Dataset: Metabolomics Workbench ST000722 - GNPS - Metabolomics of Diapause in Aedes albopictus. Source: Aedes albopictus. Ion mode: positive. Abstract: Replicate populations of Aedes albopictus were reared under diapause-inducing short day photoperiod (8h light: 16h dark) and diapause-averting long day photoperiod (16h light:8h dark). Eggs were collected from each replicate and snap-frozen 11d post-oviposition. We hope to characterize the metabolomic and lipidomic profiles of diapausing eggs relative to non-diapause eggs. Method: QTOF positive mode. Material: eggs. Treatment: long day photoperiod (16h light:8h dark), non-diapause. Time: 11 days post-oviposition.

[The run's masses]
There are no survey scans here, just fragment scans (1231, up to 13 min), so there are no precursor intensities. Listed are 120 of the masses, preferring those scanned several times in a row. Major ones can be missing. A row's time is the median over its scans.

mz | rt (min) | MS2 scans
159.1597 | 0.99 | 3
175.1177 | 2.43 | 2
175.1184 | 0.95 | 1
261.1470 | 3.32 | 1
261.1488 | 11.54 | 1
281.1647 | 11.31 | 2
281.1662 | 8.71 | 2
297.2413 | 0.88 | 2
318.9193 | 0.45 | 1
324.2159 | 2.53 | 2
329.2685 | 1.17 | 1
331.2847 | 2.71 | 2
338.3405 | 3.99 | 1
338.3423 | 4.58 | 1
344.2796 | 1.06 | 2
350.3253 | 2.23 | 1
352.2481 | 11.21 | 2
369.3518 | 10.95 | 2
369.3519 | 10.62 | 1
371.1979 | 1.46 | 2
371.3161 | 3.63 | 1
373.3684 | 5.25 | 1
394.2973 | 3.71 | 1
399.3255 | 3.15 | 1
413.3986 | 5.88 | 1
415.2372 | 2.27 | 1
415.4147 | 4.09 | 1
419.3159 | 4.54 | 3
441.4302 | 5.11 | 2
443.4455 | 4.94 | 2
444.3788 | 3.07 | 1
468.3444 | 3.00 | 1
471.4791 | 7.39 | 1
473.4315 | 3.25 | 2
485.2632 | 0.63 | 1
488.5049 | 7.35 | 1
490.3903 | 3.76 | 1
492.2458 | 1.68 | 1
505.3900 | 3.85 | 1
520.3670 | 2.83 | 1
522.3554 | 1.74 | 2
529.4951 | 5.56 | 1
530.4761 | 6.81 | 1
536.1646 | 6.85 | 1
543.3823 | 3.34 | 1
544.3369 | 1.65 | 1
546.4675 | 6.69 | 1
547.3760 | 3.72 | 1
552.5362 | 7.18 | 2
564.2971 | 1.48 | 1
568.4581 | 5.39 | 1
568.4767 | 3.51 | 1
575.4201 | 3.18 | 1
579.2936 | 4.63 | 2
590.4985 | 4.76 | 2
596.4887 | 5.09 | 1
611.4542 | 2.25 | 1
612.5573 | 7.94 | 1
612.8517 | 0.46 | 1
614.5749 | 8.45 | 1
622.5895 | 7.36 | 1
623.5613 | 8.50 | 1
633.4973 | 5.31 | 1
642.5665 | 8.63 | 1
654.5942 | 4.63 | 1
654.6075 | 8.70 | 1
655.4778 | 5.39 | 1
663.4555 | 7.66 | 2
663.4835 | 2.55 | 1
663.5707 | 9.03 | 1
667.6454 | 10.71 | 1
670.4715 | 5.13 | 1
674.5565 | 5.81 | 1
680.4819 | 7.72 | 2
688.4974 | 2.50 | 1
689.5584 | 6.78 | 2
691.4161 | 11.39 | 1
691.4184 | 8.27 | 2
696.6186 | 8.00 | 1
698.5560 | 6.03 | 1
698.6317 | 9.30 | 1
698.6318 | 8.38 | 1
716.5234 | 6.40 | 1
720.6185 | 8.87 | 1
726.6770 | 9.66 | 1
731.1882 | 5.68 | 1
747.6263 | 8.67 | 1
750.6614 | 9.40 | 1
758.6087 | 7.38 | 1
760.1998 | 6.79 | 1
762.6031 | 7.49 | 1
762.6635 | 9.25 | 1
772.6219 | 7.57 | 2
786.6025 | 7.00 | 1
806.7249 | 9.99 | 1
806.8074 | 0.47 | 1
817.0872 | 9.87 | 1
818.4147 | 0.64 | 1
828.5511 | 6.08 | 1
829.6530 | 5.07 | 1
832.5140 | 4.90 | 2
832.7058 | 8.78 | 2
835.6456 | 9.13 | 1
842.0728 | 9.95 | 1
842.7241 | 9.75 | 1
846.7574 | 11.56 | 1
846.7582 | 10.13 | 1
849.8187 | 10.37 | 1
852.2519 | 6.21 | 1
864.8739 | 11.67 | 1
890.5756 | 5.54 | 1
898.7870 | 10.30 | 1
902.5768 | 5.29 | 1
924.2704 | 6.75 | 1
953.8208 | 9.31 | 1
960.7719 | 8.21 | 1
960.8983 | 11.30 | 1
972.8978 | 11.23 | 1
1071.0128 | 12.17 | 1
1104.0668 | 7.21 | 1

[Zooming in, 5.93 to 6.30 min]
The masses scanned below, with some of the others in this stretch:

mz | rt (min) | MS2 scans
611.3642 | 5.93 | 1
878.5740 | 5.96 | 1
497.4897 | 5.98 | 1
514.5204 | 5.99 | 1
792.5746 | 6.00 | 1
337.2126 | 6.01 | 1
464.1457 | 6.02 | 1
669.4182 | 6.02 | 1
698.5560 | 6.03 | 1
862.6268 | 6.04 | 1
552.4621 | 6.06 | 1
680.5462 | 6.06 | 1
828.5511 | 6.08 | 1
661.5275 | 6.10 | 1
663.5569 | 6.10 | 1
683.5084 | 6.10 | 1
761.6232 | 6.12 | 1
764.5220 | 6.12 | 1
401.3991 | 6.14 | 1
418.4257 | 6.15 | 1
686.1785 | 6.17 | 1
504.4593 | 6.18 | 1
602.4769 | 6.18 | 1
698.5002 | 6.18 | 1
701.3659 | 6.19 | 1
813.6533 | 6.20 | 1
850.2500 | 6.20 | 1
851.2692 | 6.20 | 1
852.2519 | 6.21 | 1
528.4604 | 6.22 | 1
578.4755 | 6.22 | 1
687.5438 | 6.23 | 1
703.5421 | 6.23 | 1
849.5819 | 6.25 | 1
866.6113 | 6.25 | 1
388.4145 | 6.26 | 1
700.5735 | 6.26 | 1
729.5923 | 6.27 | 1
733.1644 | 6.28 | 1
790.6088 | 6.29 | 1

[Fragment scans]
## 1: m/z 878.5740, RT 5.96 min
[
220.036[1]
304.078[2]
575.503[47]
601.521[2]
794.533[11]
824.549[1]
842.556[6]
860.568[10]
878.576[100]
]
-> [M+H]+ of C45H84NO13P; a weak lead is CCCCCC=CCC=CCCCCCCCC(=O)OC(COC(=O)CCCCCCCCCCCCCCC)COP(=O)(O)OCCNCC1(O)OCC(O)C(O)C1O or something close to it.
Fragment ions: 575.503 C37H67O4+ | 794.533 C44H77NO9P+ | 842.556 C45H81NO11P+ (2 H2O lost) | 860.568 C45H83NO12P+ (H2O lost) | 878.576 C45H85NO13P+ (precursor)
Possible structures for C45H84NO13P [M+H]+ (probability): CCCCCC=CCC=CCCCCCCCC(=O)OC(COC(=O)CCCCCCCCCCCCCCC)COP(=O)(O)OCCNCC1(O)OCC(O)C(O)C1O: 41% | CCCCCC=CCC=CCCCCCCCC(=O)OC(COC(=O)CCCCCCCCCCCCCCC)COP(=O)(O)OCCNC1OC(CO)C(O)C(O)C1O: 3% | other: 56%

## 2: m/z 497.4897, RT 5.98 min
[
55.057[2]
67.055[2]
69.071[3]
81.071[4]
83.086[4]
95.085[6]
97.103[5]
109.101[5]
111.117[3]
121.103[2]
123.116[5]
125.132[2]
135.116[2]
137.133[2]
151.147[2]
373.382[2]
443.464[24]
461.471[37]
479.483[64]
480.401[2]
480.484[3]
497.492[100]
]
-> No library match. No confident formula. Small ions: 123.116 C9H15+, 109.101 C8H13+, 95.085 C7H11+, 83.086 C6H11+.

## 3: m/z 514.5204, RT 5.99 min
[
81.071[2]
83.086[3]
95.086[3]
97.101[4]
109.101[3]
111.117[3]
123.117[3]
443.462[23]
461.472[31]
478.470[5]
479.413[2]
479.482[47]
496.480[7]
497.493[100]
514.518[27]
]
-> The ion is best explained as C32H68NO3+.
Fragment ions: 443.462 C32H59+ | 461.472 C32H61O+ (2 H2O + NH3 lost) | 479.482 C32H63O2+ (H2O + NH3 lost) | 497.493 C32H65O3+ (NH3 lost) | 514.518 C32H68NO3+ (precursor)

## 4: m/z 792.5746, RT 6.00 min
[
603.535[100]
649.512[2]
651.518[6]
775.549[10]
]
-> phosphatidylglycerol (or its isomer BMP); PG 36:2; C42H79O10P; [M+NH4]+.
Fragment ions: 603.535 C39H71O4+ | 651.518 C39H71O7+ | 775.549 C42H80O10P+ (NH3 lost)

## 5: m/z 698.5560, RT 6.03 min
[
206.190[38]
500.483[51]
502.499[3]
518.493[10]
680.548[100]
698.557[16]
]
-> A weak lead: HexCer 34:2;O2, C40H75NO8, [M+H]+.
Fragment ions: 206.190 C14H24N+ | 500.483 C34H62NO+ (C6H14O7 lost) | 518.493 C34H64NO2+ (C6H12O6 lost) | 680.548 C40H74NO7+ (H2O lost) | 698.557 C40H76NO8+ (precursor)

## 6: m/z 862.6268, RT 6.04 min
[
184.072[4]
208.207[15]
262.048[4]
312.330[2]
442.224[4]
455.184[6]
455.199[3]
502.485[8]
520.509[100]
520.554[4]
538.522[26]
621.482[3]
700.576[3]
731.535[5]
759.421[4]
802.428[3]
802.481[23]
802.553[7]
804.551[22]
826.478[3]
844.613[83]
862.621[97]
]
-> Likely formula C46H87NO13 ([M+H]+, ion C46H88NO13+).
Fragment ions: 208.207 C14H26N+ | 502.485 C30H64NO4+ | 520.509 C34H66NO2+ | 538.522 C34H68NO3+ | 804.551 C42H78NO13+ (C4H10 lost) | 844.613 C46H86NO12+ (H2O lost) | 862.621 C46H88NO13+ (precursor)

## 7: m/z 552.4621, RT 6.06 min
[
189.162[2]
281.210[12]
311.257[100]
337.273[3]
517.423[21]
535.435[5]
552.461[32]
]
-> Lipid: DG 14:2_16:1 (C33H58O5, [M+NH4]+). Chain lengths come from the fragments; sn-positions and double-bond positions are open.
Fragment ions: 281.210 C17H29O3+ | 311.257 C19H35O3+ | 517.423 C33H57O4+ (H2O + NH3 lost) | 535.435 C33H59O5+ (NH3 lost) | 552.461 C33H62NO5+ (precursor)

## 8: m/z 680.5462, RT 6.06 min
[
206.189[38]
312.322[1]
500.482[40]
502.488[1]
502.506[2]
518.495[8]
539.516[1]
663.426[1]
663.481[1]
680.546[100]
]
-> Elutes with scan 5, and together they fit one molecule, C40H75NO8, as [M+H]+ there and [M+H-H2O]+ here. Probably HexCer 34:2;O2, C40H75NO8, as [M+H-H2O]+.
Fragment ions: 206.189 C14H24N+ | 500.482 C34H62NO+ (C6H12O6 lost) | 518.495 C34H64NO2+ (C6H10O5 lost) | 680.546 C40H74NO7+ (precursor)

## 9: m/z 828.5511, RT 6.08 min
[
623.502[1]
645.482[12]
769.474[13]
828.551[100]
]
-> Likely formula C46H80NO8P ([M+Na]+, ion C46H80NNaO8P+). Class: Glycerophospholipids.
Fragment ions: 769.474 C43H71NaO8P+ (C3H9N lost) | 828.551 C46H80NNaO8P+ (precursor)

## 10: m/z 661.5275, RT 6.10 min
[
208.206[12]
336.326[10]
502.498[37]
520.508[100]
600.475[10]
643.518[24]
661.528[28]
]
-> A weak lead: PE-Cer 34:1;O2, C36H73N2O6P, [M+H]+.
Fragment ions: 208.206 C14H26N+ | 336.326 C22H42NO+ | 502.498 C34H64NO+ | 520.508 C34H66NO2+ (C2H8NO4P lost) | 600.475 C34H67NO5P+ (C2H7NO lost) | 643.518 C36H72N2O5P+ (H2O lost) | 661.528 C36H74N2O6P+ (precursor)

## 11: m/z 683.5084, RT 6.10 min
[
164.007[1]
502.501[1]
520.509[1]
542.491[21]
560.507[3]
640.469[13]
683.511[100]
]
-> Comes out with scan 10, and together they fit one molecule, C36H73N2O6P, as [M+H]+ there and [M+Na]+ here. A weak lead: PE-Cer 34:1;O2, C36H73N2O6P, [M+Na]+.
Fragment ions: 542.491 C34H65NNaO2+ (C2H8NO4P lost) | 640.469 C34H68NNaO6P+ (C2H5N lost) | 683.511 C36H73N2NaO6P+ (precursor)

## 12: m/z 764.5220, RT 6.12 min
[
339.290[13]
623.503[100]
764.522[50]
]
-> phosphatidylethanolamine; PE 38:6; C43H74NO8P; [M+H]+.
Fragment ions: 339.290 C21H39O3+ | 623.503 C41H67O4+ (C2H8NO4P lost) | 764.522 C43H75NO8P+ (precursor)

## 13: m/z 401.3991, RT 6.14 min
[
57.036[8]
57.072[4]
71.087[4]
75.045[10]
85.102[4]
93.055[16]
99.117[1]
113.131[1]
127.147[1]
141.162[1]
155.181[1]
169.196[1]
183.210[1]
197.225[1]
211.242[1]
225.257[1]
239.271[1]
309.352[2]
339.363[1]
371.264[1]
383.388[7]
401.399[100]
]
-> A weak lead: MG O-22:0, C25H52O3, [M+H]+.
Fragment ions: 85.102 C6H13+ | 93.055 C3H9O3+ | 99.117 C7H15+ | 127.147 C9H19+ | 169.196 C12H25+ | 183.210 C13H27+ | 197.225 C14H29+ | 211.242 C15H31+ (C10H22O3 lost) | 225.257 C16H33+ (C9H20O3 lost) | 309.352 C22H45+ (C3H8O3 lost) | 339.363 C23H47O+ (C2H6O2 lost) | 383.388 C25H51O2+ (H2O lost) | 401.399 C25H53O3+ (precursor)

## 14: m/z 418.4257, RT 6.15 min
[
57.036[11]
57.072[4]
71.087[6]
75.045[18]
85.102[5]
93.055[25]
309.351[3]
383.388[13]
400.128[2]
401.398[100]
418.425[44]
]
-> Comes out with scan 13, and together they fit one molecule, C25H52O3, as [M+H]+ there and [M+NH4]+ here. A weak lead: MG O-22:0, C25H52O3, [M+NH4]+.
Fragment ions: 85.102 C6H13+ | 93.055 C3H9O3+ | 383.388 C25H51O2+ (H2O + NH3 lost) | 401.398 C25H53O3+ (NH3 lost) | 418.425 C25H56NO3+ (precursor)

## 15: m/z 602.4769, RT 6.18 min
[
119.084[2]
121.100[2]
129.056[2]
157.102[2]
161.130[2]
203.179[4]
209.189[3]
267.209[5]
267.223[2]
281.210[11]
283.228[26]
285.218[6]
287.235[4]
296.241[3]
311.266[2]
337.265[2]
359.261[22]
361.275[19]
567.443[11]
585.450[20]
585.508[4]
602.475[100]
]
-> Level 3: DG 34:6 | C37H60O5 | [M+NH4]+. Sum composition; the individual chains are not resolved.
Fragment ions: 119.084 C9H11+ | 121.100 C9H13+ | 157.102 C12H13+ | 203.179 C15H23+ | 209.189 C14H25O+ | 267.209 C20H27+ | 281.210 C17H29O3+ | 283.228 C17H31O3+ | 361.275 C23H37O3+ | 567.443 C37H59O4+ (H2O + NH3 lost) | 585.450 C37H61O5+ (NH3 lost) | 602.475 C37H64NO5+ (precursor)

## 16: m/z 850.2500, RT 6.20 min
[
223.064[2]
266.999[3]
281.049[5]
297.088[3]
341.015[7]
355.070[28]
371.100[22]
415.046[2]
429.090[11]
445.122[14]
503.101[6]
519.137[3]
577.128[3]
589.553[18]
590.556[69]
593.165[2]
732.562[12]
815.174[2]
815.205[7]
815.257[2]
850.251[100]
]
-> Likely siloxane background ion. This scan alone may not settle the call.

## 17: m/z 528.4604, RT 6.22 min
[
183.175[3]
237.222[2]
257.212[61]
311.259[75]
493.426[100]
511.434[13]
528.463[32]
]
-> [M+NH4]+ of DG 12:0_16:1, C31H58O5 (rule-based lipid annotation).
Fragment ions: 257.212 C15H29O3+ | 311.259 C19H35O3+ | 493.426 C31H57O4+ (H2O + NH3 lost) | 511.434 C31H59O5+ (NH3 lost) | 528.463 C31H62NO5+ (precursor)

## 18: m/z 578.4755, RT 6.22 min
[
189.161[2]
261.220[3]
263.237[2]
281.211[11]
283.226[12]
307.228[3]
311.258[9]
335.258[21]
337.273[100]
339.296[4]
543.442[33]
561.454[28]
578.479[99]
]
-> DG 32:4, C35H60O5, [M+NH4]+; diacylglycerol by its class-specific fragments.
Fragment ions: 281.211 C17H29O3+ | 283.226 C17H31O3+ | 311.258 C19H35O3+ | 335.258 C21H35O3+ | 337.273 C21H37O3+ | 543.442 C35H59O4+ (H2O + NH3 lost) | 578.479 C35H64NO5+ (precursor)

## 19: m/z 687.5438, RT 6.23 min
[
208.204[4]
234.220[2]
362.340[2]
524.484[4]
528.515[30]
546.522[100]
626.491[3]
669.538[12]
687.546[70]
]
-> Probably PE-Cer 36:2;O2, C38H75N2O6P, as [M+H]+.
Fragment ions: 528.515 C36H66NO+ | 546.522 C36H68NO2+ (C2H8NO4P lost) | 687.546 C38H76N2O6P+ (precursor)

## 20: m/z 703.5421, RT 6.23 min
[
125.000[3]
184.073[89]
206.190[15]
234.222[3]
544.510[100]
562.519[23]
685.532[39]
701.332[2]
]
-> Ion formula probably C38H76N2O7P+. Class: Organic phosphoric acids and derivatives.
Fragment ions: 184.073 C5H15NO4P+ | 206.190 C14H24N+ | 544.510 C36H66NO2+ | 562.519 C36H68NO3+ (C2H8NO4P lost)

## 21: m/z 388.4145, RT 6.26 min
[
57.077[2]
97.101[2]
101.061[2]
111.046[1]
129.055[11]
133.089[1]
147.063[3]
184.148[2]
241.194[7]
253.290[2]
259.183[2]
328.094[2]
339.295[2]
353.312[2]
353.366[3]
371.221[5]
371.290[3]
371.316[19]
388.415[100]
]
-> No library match. No confident formula. Small ions: 129.055 C6H9O3+, 97.101 C7H13+.

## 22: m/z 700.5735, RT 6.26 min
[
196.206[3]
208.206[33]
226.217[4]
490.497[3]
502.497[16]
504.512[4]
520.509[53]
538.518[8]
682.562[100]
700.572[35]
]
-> Probably HexCer 34:1;O2, C40H77NO8, as [M+H]+.
Fragment ions: 208.206 C14H26N+ | 502.497 C34H64NO+ (C6H14O7 lost) | 520.509 C34H66NO2+ (C6H12O6 lost) | 538.518 C34H68NO3+ (C6H10O5 lost) | 682.562 C40H76NO7+ (H2O lost) | 700.572 C40H78NO8+ (precursor)

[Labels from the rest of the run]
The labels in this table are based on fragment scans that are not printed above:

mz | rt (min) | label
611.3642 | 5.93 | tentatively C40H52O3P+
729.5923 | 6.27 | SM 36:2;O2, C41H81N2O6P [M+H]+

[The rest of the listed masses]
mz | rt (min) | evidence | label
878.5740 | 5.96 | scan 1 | tentatively CCCCCC=CCC=CCCCCCCCC(=O)OC(COC(=O)CCCCCCCCCCCCCCC)COP(=O)(O)OCCNCC1(O)OCC(O)C(O)C1O or an isomer, C45H84NO13P [M+H]+
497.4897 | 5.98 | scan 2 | unassigned
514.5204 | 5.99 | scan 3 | C32H68NO3+
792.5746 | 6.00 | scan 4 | PG 36:2 or its isomer BMP, C42H79O10P [M+NH4]+
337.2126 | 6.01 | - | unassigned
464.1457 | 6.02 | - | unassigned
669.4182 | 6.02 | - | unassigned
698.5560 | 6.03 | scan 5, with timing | probably [M+H]+ of the molecule that gives 680.5462 (likely HexCer 34:2;O2)
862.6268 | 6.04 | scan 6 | probably C46H87NO13 [M+H]+
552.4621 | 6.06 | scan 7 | DG 14:2_16:1, C33H58O5 [M+NH4]+
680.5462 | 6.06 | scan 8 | likely HexCer 34:2;O2, C40H75NO8 [M+H-H2O]+
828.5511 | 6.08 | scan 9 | probably C46H80NO8P [M+Na]+
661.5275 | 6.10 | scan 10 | tentatively PE-Cer 34:1;O2, C36H73N2O6P [M+H]+
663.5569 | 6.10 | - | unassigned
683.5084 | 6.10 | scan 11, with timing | probably [M+Na]+ of the molecule that gives 661.5275 (tentatively PE-Cer 34:1;O2)
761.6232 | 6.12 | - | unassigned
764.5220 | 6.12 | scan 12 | PE 38:6, C43H74NO8P [M+H]+
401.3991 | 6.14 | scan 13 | tentatively MG O-22:0, C25H52O3 [M+H]+
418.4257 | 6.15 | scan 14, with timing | probably [M+NH4]+ of the molecule that gives 401.3991 (tentatively MG O-22:0)
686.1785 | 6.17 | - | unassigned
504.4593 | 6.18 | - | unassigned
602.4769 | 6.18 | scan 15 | DG 34:6, C37H60O5 [M+NH4]+
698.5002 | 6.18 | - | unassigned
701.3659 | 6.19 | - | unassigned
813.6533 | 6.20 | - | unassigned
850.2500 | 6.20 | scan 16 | probably a siloxane background ion
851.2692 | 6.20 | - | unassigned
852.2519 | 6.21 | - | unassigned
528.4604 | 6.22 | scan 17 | DG 12:0_16:1, C31H58O5 [M+NH4]+
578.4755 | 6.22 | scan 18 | DG 32:4, C35H60O5 [M+NH4]+
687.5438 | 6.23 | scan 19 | likely PE-Cer 36:2;O2, C38H75N2O6P [M+H]+
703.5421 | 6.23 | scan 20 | tentatively C38H76N2O7P+
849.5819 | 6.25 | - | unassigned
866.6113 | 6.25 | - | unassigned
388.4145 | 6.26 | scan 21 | unassigned
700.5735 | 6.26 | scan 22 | likely HexCer 34:1;O2, C40H77NO8 [M+H]+
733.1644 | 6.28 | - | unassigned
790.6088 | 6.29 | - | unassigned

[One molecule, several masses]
- At 6.06 min, 2 masses probably come from one molecule, likely HexCer 34:2;O2 (C40H75NO8): 680.5462 [M+H-H2O]+ and 698.5560 [M+H]+.
- At 6.10 min, 2 masses probably come from one molecule, tentatively PE-Cer 34:1;O2 (C36H73N2O6P): 661.5275 [M+H]+ and 683.5084 [M+Na]+.
- At 6.14 min, 2 masses probably come from one molecule, tentatively MG O-22:0 (C25H52O3): 401.3991 [M+H]+ and 418.4257 [M+NH4]+.